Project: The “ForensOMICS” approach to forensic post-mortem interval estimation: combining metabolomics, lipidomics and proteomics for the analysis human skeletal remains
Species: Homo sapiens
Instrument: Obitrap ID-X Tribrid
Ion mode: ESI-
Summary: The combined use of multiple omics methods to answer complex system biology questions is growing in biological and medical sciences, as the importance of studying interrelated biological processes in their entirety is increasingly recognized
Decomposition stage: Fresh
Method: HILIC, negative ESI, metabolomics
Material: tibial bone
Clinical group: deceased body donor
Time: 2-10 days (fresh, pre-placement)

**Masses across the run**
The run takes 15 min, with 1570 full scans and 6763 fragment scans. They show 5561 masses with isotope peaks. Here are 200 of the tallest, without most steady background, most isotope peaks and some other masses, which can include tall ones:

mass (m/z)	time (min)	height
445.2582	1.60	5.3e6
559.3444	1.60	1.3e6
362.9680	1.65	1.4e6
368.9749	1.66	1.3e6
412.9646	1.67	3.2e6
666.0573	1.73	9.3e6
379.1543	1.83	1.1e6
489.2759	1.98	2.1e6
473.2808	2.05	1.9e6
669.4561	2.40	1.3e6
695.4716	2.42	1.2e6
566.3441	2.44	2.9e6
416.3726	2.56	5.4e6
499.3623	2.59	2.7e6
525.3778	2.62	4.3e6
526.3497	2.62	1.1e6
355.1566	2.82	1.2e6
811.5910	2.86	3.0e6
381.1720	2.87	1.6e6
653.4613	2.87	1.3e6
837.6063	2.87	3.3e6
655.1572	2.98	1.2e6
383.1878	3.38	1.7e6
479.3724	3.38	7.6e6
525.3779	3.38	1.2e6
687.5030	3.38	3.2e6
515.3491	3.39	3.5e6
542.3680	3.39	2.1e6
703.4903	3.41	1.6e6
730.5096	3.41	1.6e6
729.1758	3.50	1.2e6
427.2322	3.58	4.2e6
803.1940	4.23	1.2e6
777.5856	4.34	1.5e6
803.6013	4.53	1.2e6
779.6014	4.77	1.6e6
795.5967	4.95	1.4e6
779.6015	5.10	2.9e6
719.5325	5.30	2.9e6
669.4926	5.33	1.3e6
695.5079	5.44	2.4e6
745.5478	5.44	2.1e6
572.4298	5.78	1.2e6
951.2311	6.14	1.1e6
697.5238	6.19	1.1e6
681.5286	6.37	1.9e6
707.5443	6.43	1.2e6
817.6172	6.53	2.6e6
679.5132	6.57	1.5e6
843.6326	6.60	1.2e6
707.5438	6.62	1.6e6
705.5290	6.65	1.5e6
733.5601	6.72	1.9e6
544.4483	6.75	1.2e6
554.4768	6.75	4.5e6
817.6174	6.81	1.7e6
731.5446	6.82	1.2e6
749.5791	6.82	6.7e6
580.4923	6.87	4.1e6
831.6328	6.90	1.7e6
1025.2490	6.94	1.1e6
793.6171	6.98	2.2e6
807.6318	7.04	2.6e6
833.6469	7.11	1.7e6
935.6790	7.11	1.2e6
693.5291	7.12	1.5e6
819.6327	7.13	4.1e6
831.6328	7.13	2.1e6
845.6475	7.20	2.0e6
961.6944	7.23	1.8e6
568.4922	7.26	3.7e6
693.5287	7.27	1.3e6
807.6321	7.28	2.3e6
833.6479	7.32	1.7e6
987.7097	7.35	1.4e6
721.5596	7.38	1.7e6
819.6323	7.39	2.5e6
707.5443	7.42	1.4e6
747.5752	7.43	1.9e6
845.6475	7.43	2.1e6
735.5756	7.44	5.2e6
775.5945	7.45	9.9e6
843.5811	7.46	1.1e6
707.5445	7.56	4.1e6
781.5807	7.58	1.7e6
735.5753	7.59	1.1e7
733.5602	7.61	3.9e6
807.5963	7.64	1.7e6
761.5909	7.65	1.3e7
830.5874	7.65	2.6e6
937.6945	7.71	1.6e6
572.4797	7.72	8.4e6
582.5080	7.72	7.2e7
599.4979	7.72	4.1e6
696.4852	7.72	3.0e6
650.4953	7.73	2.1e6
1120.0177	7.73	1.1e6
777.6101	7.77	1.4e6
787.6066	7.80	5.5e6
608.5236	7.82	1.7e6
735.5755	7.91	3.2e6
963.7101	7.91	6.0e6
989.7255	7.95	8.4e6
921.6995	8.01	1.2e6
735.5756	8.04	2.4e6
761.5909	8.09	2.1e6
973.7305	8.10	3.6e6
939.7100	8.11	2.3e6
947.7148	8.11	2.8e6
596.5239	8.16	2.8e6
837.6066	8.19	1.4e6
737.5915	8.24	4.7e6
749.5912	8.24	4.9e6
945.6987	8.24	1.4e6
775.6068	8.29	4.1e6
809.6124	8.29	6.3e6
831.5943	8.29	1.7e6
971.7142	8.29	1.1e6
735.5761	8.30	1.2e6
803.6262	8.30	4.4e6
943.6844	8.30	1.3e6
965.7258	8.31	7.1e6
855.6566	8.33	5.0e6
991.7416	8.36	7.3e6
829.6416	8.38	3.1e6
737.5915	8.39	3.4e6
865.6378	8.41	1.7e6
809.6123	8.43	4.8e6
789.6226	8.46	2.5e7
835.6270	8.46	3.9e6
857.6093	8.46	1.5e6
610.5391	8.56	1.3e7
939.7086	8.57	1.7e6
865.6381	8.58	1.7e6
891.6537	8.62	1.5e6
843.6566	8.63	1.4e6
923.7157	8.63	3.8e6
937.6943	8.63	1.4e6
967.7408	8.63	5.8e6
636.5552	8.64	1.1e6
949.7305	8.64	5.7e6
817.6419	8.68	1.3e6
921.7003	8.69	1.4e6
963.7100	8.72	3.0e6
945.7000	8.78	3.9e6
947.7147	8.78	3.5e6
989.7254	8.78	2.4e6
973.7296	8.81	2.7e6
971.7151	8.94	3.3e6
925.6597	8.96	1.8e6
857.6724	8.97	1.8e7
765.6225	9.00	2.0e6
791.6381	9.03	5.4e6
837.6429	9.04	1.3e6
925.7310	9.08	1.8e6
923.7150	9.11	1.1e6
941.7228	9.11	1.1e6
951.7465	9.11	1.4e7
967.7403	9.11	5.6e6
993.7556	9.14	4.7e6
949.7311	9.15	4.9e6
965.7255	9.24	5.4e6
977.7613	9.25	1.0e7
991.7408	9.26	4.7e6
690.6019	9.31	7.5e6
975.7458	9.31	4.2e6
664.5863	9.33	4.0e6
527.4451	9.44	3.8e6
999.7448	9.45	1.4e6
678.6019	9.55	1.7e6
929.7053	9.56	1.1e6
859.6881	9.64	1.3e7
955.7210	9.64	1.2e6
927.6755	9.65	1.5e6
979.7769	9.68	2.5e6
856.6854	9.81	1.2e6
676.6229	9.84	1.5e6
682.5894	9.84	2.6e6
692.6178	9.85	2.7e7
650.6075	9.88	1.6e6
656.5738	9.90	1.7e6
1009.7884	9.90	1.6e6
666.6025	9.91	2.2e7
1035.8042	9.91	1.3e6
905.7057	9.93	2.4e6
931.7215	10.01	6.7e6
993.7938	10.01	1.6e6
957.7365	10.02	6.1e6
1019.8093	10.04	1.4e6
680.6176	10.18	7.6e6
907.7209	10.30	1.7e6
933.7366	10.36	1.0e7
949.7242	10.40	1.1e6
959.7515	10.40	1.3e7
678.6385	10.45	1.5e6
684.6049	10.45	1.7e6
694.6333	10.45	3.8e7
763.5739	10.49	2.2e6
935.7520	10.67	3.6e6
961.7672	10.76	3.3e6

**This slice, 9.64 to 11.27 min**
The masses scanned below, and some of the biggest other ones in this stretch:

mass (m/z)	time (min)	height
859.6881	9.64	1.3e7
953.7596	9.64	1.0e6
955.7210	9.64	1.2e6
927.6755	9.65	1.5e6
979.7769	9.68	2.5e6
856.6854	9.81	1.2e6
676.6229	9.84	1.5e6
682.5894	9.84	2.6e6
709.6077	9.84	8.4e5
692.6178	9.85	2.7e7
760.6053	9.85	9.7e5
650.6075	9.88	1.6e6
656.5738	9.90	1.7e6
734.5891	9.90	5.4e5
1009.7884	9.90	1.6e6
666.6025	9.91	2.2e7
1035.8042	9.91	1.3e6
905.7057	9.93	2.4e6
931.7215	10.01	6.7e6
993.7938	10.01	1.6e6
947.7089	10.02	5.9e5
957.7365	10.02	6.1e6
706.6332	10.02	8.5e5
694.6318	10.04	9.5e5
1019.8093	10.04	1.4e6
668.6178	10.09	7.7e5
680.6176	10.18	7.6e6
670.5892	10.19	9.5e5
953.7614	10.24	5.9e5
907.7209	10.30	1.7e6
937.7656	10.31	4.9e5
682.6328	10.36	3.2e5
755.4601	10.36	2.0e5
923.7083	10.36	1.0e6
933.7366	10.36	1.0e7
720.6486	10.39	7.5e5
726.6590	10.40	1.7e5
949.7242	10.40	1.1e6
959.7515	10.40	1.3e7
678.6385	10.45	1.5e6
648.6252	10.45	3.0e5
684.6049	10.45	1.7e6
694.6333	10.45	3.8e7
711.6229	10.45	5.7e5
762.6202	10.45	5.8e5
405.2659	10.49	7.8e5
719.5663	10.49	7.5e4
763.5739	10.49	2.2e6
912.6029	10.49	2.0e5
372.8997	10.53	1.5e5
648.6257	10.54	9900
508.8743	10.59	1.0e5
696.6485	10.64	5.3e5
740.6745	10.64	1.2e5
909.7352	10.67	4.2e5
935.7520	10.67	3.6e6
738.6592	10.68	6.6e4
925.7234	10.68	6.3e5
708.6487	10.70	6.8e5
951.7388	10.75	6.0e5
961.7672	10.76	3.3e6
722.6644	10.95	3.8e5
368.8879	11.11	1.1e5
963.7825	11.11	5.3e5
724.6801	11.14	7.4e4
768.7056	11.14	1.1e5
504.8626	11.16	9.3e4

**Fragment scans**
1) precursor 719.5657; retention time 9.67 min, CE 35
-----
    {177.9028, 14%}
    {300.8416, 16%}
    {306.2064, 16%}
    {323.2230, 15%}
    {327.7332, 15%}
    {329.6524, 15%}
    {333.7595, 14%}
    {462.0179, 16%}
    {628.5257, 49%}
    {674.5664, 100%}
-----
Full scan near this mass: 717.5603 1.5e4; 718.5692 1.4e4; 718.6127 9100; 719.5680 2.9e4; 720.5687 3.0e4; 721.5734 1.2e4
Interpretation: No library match. Formula: undetermined.

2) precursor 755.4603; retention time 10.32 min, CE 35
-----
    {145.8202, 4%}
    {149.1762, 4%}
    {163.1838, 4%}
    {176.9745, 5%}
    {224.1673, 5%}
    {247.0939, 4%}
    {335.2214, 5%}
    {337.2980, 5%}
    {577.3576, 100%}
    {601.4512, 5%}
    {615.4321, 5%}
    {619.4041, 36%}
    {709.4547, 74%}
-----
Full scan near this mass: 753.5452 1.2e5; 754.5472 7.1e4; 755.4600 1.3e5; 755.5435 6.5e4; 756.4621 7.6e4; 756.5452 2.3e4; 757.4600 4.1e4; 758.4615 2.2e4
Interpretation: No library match. Tentative formulas, best first: C39H68N2O10P-, score 0.13. Neutral losses: CH2O2 to 709.4547.

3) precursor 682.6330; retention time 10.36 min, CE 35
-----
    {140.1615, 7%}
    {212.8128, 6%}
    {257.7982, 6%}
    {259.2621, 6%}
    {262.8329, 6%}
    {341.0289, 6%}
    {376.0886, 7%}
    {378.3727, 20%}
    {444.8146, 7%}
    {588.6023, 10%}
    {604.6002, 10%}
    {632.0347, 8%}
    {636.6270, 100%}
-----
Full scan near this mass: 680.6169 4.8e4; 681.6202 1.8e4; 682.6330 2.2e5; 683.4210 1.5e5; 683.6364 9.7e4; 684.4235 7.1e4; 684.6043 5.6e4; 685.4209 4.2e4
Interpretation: Ion formula C42H84NO5-; adduct and structure open. Likely class: Sphingolipids.
Peak formulas, by exact mass:
259.2621: C16H35O2-
378.3727: C25H48NO-
588.6023: C40H78NO- loss of C2H6O4
604.6002: C40H78NO2- loss of C2H6O3
636.6270: C41H82NO3- loss of CH2O2

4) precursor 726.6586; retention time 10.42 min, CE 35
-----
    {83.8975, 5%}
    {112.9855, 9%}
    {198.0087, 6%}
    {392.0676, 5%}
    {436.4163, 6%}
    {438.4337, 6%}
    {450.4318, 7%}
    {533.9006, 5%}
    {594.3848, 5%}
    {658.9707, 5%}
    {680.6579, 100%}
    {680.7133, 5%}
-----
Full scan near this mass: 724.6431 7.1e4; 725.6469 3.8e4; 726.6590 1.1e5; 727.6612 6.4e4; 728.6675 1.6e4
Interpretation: C44H88NO6-; most likely C42H85NO4 as [M+CH3COO]-. No structure assigned. Likely class: Sphingolipids.
Peak formulas, by exact mass:
436.4163: C28H54NO2-
438.4337: C28H56NO2-
450.4318: C29H56NO2-
680.6579: C43H86NO4- loss of CH2O2

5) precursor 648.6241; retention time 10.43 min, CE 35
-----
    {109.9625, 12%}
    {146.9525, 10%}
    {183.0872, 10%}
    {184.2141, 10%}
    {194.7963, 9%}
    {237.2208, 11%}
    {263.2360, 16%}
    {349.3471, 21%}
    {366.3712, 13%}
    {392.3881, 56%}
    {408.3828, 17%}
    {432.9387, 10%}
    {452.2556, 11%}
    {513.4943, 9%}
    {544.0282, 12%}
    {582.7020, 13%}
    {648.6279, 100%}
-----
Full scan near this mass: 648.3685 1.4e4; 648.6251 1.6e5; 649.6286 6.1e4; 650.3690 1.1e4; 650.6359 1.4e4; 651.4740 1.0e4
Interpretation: Likely the lipid Cer 42:1;O2 (C42H83NO3, [M-H]-).
Peak formulas, by exact mass:
237.2208: C16H29O-
263.2360: C18H31O-
349.3471: C24H45O-
366.3712: C24H48NO-
392.3881: C26H50NO-
408.3828: C26H50NO2-
648.6279: C42H82NO3- (precursor)

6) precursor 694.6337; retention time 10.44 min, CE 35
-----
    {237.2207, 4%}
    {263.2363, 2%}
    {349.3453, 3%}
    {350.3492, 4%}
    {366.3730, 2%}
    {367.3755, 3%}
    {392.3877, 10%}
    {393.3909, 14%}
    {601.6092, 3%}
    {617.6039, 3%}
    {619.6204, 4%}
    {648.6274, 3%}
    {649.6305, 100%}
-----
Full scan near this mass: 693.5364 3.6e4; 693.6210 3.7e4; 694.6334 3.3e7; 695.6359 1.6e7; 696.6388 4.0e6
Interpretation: Comes out with scan 5, and together they fit one molecule, C42H83NO3, as [M-H]- there and [M+HCOO]- here. That would make the ion C43H84NO5-.
Peak formulas, by exact mass:
392.3877: C26H50NO-

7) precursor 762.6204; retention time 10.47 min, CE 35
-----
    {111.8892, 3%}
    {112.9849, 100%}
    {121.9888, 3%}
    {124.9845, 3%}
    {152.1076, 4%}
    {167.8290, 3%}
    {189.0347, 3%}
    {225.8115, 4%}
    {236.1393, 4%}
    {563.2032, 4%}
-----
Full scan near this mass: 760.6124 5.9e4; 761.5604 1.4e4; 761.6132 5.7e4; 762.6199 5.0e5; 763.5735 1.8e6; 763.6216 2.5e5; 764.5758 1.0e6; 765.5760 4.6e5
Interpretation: Comes out with scan 5, and the two masses fit one molecule, C42H83NO3, as [M-H]- there and [M+CF3COO]- here. Going by this scan only: Ion formula C44H85NNaO7-; adduct and structure open. This ion alone may not settle the call.
Peak formulas, by exact mass:
112.9849: C2H2NaO4-

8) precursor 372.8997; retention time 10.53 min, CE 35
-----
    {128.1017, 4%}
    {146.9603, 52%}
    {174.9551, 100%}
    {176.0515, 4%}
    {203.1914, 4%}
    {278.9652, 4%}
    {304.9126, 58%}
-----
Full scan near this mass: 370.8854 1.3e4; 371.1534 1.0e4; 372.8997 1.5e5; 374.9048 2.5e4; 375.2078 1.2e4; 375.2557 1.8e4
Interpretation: Reads as inorganic or metal-containing ion.

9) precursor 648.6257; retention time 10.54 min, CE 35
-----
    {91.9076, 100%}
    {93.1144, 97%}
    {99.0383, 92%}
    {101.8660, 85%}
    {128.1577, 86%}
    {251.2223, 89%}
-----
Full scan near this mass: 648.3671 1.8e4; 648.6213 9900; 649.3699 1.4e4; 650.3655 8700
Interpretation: Ion formula C42H82NO3-; adduct and structure open. This ion alone may not settle the call. Some main peaks are unassigned, so the spectrum may be mixed. The spectrum may be mixed.

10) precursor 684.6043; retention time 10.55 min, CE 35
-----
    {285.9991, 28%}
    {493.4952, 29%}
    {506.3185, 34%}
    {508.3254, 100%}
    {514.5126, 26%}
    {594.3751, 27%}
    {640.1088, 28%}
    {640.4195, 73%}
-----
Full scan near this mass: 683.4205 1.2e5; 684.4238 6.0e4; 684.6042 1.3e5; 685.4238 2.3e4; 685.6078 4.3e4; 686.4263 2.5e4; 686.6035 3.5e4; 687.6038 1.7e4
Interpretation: Best ion formula, uncertain: C42H83ClNO3-. This ion alone may not settle the call. Some main peaks are unassigned, so the spectrum may be mixed.

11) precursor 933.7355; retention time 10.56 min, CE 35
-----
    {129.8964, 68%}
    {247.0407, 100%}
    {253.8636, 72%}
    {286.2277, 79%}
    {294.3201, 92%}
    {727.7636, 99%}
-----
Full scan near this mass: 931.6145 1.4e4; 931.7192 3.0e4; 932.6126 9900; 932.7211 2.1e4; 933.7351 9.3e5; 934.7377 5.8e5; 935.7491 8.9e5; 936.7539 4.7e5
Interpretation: Best ion formula, uncertain: C56H101O10-. This scan alone may not settle the call.

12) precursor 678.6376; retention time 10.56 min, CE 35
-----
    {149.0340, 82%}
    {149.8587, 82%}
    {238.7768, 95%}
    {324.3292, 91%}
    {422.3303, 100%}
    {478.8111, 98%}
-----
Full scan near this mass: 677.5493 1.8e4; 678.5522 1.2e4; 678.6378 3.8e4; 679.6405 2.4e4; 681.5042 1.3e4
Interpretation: Best ion formula, uncertain: C43H84NO4-. This scan alone may not settle the call. Some main peaks are unassigned, so the spectrum may be mixed.

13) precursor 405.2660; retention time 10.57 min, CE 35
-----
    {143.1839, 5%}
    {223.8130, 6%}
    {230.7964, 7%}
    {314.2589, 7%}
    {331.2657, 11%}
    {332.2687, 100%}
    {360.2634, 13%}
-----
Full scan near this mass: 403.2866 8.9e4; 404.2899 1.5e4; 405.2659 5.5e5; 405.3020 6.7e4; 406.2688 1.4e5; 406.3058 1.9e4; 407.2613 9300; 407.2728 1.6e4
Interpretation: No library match. Tentative formulas, best first: C24H37O5-, score 0.37. Neutral losses: C2H2O3 to 331.2657.

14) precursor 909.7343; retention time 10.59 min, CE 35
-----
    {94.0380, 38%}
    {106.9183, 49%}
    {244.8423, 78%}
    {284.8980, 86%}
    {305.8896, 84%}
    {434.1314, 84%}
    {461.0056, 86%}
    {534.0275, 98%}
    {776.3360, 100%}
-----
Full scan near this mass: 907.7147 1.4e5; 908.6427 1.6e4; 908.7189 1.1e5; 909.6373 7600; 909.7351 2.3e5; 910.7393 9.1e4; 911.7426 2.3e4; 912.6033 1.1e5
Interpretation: Best ion formula, uncertain: C54H101O10-. This ion alone may not settle the call. Some main peaks are unassigned, so the spectrum may be mixed.

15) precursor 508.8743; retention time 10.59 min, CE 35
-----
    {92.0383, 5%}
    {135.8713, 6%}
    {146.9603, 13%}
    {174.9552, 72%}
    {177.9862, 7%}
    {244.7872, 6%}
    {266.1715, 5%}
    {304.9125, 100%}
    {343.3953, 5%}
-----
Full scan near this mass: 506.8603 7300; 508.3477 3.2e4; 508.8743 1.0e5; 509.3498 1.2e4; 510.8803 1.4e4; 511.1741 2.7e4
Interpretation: Reads as inorganic or metal-containing ion.

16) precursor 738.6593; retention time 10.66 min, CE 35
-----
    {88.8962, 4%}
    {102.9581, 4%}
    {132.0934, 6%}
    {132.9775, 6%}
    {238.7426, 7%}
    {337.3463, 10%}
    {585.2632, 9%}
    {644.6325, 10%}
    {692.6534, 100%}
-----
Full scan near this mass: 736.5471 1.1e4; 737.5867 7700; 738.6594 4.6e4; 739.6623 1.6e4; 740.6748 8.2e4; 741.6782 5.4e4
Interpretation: Ion formula C45H88NO6-; adduct and structure open. Likely class: Sphingolipids.
Peak formulas, by exact mass:
132.9775: C3HO6-
337.3463: C23H45O-
644.6325: C43H82NO2- loss of C2H6O4
692.6534: C44H86NO4- loss of CH2O2

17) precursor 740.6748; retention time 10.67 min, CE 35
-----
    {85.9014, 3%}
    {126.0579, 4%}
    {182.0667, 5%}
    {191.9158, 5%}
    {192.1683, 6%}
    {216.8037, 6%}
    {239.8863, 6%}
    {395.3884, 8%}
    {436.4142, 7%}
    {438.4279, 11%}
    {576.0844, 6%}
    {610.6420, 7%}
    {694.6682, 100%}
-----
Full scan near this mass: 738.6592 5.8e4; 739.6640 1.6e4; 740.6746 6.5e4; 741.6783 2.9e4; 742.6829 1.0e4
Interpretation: Ion formula C45H90NO6-; adduct and structure open. Likely class: Sphingolipids.
Peak formulas, by exact mass:
182.0667: C5H12NO6-
395.3884: C26H51O2-
436.4142: C28H54NO2-
438.4279: C28H56NO2-
694.6682: C44H88NO4- loss of CH2O2

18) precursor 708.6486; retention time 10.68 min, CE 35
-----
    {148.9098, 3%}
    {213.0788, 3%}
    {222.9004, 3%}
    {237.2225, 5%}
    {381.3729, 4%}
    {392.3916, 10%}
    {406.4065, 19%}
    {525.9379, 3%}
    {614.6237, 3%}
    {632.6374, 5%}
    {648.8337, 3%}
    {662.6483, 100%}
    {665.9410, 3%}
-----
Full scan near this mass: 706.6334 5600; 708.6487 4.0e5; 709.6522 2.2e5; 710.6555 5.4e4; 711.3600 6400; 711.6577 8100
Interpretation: Ion formula C44H86NO5-; adduct and structure open. Likely class: Sphingolipids.
Peak formulas, by exact mass:
237.2225: C16H29O-
392.3916: C26H50NO-
406.4065: C27H52NO-
632.6374: C42H82NO2- loss of C2H4O3
662.6483: C43H84NO3- loss of CH2O2

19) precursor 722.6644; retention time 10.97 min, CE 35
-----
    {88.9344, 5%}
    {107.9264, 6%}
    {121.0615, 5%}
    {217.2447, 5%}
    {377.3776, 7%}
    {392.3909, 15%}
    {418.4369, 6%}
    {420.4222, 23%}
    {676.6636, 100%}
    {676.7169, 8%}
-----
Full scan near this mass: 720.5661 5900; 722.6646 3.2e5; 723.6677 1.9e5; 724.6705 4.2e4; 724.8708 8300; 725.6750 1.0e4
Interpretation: C45H88NO5-; most likely C44H87NO3 as [M+HCOO]-. No structure assigned. Likely class: Sphingolipids.
Peak formulas, by exact mass:
377.3776: C26H49O-
392.3909: C26H50NO-
418.4369: C29H56N-
420.4222: C28H54NO-
676.6636: C44H86NO3- loss of CH2O2

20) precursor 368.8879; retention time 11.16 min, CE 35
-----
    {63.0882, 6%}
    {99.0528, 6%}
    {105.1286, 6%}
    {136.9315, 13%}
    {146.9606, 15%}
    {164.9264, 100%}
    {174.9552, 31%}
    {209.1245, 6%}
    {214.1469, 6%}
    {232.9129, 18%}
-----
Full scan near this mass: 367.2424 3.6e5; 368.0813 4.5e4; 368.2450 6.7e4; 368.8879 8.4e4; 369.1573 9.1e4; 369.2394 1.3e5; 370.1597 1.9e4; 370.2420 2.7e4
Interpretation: Reads as inorganic or metal-containing ion. The spectrum may be mixed.

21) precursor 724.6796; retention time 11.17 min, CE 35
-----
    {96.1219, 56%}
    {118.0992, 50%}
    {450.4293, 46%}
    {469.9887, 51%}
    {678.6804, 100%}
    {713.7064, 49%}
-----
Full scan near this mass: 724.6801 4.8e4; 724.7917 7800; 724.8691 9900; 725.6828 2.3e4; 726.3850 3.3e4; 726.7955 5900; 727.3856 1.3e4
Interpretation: A weak lead: Cer 44:0;O2, C44H89NO3, [M+HCOO]-.
Peak formulas, by exact mass:
450.4293: C29H56NO2-
678.6804: C44H88NO3- loss of CH2O2

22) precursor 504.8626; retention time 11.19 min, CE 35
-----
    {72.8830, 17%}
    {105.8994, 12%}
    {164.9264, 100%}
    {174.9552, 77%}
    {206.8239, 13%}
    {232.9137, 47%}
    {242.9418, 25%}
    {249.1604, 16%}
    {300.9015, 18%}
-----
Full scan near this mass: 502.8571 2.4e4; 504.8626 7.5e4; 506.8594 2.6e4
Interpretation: Reads as inorganic or metal-containing ion.

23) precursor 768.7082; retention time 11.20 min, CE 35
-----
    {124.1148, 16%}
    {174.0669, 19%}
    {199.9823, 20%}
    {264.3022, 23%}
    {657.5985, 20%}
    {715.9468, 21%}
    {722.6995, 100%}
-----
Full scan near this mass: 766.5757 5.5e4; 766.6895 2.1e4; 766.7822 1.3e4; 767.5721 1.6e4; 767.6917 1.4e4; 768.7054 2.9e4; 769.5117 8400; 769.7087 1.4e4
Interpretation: Best ion formula, uncertain: C47H94NO6-.
Peak formulas, by exact mass:
657.5985: C40H81O6-
722.6995: C46H92NO4- loss of CH2O2

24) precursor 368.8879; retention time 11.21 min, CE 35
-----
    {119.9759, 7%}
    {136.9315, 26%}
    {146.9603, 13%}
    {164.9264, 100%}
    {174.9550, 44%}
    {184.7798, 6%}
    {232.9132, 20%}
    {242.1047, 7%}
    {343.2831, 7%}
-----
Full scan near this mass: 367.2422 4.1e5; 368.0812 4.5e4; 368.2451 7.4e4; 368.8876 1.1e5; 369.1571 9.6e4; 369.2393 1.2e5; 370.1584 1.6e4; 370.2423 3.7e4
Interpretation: Reads as inorganic or metal-containing ion. The spectrum may be mixed.

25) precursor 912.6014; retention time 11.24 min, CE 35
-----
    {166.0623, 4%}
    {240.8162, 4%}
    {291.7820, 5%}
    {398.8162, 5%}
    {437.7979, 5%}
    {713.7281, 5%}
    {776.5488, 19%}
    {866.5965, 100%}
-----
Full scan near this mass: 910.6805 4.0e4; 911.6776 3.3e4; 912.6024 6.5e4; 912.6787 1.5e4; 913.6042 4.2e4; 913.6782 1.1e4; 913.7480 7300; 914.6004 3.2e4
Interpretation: Best ion formula, uncertain: C49H87NO12P-. This ion alone may not settle the call.

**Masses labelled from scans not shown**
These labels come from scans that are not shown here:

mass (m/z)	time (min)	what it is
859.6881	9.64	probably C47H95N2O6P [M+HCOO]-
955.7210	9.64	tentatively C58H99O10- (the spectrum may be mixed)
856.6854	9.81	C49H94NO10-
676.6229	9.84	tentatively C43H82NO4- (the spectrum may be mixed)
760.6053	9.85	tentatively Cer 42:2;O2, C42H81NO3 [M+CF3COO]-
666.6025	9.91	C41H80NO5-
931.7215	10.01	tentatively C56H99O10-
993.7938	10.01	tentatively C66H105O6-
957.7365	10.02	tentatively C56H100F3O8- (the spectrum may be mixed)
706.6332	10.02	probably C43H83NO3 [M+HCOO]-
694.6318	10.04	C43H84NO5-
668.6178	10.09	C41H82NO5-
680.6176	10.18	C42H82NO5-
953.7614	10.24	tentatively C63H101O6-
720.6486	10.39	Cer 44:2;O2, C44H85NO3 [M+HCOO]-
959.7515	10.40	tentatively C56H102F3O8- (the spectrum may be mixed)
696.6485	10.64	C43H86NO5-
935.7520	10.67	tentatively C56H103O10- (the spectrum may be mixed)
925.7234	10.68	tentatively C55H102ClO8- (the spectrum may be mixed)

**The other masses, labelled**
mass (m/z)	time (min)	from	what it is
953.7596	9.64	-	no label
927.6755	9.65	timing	probably [M+HCOO+HCOONa]- of the molecule that gives 859.6881 (C47H95N2O6P)
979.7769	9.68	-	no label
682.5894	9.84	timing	probably [M+Cl]- of the molecule that gives 760.6053 (tentatively Cer 42:2;O2)
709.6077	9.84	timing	probably [M+NO3]- of the molecule that gives 760.6053 (tentatively Cer 42:2;O2)
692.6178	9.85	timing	probably [M+HCOO]- of the molecule that gives 760.6053 (tentatively Cer 42:2;O2)
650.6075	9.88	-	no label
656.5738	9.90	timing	probably [M+Cl]- of the molecule that gives 666.6025 (C40H79NO3)
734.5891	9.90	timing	probably [M+HCOO+HCOONa]- of the molecule that gives 666.6025 (C40H79NO3)
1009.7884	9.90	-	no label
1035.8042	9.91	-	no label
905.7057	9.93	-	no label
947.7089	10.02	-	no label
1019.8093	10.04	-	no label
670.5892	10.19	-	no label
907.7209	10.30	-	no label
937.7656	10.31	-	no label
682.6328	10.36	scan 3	C42H84NO5-
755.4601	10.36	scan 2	no label
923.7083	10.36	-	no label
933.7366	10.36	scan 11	tentatively C56H101O10-
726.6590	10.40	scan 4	probably C42H85NO4 [M+CH3COO]-
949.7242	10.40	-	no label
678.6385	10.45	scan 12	tentatively C43H84NO4- (the spectrum may be mixed)
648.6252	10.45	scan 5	likely Cer 42:1;O2, C42H83NO3 [M-H]-
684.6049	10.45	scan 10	tentatively C42H83ClNO3- (the spectrum may be mixed)
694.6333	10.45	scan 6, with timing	probably [M+HCOO]- of the molecule that gives 648.6252 (likely Cer 42:1;O2)
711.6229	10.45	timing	probably [M+NO3]- of the molecule that gives 648.6252 (likely Cer 42:1;O2)
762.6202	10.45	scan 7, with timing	probably C44H85NNaO7-, though it may just be [M+CF3COO]- of the molecule that gives 648.6252 (likely Cer 42:1;O2)
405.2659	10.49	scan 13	no label
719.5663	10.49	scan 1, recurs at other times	no label (perhaps background, or a peak's tail)
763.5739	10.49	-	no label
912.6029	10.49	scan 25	tentatively C49H87NO12P-
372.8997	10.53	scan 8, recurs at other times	probably an inorganic or metal-containing ion (perhaps background, or a peak's tail)
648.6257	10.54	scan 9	probably C42H82NO3- (the spectrum may be mixed)
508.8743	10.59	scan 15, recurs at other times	probably an inorganic or metal-containing ion (perhaps background, or a peak's tail)
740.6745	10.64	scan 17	C45H90NO6-
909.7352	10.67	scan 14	tentatively C54H101O10- (the spectrum may be mixed)
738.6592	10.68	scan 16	C45H88NO6-
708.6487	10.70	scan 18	C44H86NO5-
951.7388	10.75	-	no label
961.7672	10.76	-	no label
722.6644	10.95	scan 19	probably C44H87NO3 [M+HCOO]-
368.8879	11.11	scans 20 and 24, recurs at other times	probably an inorganic or metal-containing ion (perhaps background, or a peak's tail)
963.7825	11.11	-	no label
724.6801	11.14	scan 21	tentatively Cer 44:0;O2, C44H89NO3 [M+HCOO]-
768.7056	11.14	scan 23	tentatively C47H94NO6-
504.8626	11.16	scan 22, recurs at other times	probably an inorganic or metal-containing ion (perhaps background, or a peak's tail)

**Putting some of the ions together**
- At 9.64 min, 2 masses probably come from one molecule, C47H95N2O6P: 859.6881 [M+HCOO]- and 927.6755 [M+HCOO+HCOONa]-.
- At 9.85 min, 4 masses probably come from one molecule, tentatively Cer 42:2;O2 (C42H81NO3): 760.6053 [M+CF3COO]-, 692.6178 [M+HCOO]-, 682.5894 [M+Cl]- and 709.6077 [M+NO3]-.
- At 9.91 min, 3 masses probably come from one molecule, C40H79NO3: 666.6025 [M+HCOO]-, 656.5738 [M+Cl]- and 734.5891 [M+HCOO+HCOONa]-.
- At 10.45 min, 3 masses probably come from one molecule, likely Cer 42:1;O2 (C42H83NO3): 648.6252 [M-H]-, 694.6333 [M+HCOO]- and 711.6229 [M+NO3]-.